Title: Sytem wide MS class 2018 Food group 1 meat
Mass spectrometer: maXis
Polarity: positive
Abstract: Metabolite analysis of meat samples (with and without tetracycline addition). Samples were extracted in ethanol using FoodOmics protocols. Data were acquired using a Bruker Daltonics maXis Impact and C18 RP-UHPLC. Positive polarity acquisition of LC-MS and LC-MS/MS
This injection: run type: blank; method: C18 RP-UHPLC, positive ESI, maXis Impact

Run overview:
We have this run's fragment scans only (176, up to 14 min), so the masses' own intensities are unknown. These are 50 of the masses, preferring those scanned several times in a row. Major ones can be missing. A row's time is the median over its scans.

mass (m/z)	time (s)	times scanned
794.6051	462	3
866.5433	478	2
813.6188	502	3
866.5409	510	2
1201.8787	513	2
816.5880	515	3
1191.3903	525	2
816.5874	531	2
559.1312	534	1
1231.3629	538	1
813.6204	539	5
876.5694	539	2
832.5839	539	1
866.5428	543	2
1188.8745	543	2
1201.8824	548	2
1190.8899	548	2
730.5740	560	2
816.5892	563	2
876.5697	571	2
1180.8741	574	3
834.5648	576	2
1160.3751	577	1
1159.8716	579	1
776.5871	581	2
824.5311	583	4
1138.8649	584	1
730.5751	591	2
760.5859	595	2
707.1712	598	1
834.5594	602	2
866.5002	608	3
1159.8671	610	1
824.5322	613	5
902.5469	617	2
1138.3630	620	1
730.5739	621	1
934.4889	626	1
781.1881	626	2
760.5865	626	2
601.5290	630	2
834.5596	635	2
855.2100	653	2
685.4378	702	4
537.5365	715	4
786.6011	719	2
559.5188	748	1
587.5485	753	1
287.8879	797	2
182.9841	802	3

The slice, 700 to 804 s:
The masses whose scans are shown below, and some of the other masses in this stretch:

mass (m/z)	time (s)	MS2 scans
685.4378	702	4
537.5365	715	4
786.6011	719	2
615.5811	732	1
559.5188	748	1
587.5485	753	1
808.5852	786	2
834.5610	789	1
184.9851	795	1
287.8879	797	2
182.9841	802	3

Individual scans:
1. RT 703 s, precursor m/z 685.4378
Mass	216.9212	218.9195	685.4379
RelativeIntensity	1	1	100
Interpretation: The ion is C42H63NaO4P+. This ion alone may not settle the call.

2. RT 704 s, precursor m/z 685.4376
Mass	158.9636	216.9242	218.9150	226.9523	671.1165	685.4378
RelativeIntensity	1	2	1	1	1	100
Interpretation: The ion is C42H63NaO4P+. This ion alone may not settle the call.

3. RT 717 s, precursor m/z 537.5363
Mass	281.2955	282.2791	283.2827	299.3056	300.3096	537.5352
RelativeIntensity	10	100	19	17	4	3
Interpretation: [M+H]+ of C34H68N2O2; a weak lead is N-[2-(hexadecanoylamino)ethyl]hexadecanamide, CCCCCCCCCCCCCCCC(=O)NCCNC(=O)CCCCCCCCCCCCCCC or something close to it.
Peak assignments: 537.5352 C34H69N2O2+ precursor; 299.3056 C18H39N2O+; 282.2791 C18H36NO+; 281.2955 C18H37N2+

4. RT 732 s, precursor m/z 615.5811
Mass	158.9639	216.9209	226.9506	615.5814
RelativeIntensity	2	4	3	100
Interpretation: Reads as inorganic or metal-containing ion. A better scan would help confirm this.

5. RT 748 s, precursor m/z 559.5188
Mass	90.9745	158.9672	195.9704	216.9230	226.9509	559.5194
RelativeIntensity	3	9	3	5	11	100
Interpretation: Reads as inorganic or metal-containing ion.

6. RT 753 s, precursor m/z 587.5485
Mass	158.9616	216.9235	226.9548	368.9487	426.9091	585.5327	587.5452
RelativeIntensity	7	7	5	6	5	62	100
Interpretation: Reads as inorganic or metal-containing ion. A better scan would help confirm this.

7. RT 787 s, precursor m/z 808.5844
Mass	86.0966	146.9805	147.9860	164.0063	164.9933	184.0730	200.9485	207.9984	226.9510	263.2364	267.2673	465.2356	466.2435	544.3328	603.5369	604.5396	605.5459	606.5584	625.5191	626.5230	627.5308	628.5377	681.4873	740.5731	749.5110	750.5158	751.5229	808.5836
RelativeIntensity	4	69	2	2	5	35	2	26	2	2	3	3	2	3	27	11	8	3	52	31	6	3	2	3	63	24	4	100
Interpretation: The ion is C44H84NNaO8P+.
Peak assignments: 808.5836 C44H84NNaO8P+ precursor; 751.5229 C41H77NaO8P+; 749.5110 C41H75NaO8P+; 627.5308 C39H72NaO4+; 626.5230 C35H74NNaO4P+; 603.5369 C39H71O4+; 267.2673 C18H35O+; 207.9984 C3H8NNaO6P+; 164.9933 C2H7NaO5P+; 86.0966 C5H12N+

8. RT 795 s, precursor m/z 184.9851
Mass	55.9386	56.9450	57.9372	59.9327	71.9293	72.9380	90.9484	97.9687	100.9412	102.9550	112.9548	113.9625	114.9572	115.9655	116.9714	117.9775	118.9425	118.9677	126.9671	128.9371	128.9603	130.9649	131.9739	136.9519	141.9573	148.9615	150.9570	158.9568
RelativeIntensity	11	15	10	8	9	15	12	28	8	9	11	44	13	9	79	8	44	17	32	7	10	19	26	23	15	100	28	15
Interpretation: Reads as inorganic or metal-containing ion.

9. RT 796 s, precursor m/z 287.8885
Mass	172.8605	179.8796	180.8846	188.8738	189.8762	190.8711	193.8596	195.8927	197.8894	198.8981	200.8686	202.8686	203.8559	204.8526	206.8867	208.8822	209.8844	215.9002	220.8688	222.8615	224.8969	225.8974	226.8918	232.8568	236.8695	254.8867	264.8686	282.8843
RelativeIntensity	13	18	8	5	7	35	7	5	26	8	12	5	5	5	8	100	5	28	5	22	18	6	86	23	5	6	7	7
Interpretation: Reads as inorganic or metal-containing ion.

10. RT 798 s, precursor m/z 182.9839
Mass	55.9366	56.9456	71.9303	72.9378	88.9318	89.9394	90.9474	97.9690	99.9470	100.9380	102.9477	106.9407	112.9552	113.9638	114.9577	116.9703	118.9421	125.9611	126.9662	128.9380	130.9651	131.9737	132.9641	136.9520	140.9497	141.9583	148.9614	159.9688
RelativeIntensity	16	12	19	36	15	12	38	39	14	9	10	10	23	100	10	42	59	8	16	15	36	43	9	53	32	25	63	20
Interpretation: Reads as inorganic or metal-containing ion.

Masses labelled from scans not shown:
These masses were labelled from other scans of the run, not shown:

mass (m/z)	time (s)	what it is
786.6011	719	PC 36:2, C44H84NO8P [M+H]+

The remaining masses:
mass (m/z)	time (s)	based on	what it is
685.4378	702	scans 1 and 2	probably C42H63NaO4P+
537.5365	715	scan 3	tentatively N-[2-(hexadecanoylamino)ethyl]hexadecanamide or an isomer, C34H68N2O2 [M+H]+, usually a lab contaminant
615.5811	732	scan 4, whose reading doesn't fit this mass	no label
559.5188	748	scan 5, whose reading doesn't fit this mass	no label
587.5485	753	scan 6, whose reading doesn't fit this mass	no label
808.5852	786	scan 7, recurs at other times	C44H84NNaO8P+ (perhaps background, or a peak's tail)
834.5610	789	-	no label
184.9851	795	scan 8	probably an inorganic or metal-containing ion
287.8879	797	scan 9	probably an inorganic or metal-containing ion
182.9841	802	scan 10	probably an inorganic or metal-containing ion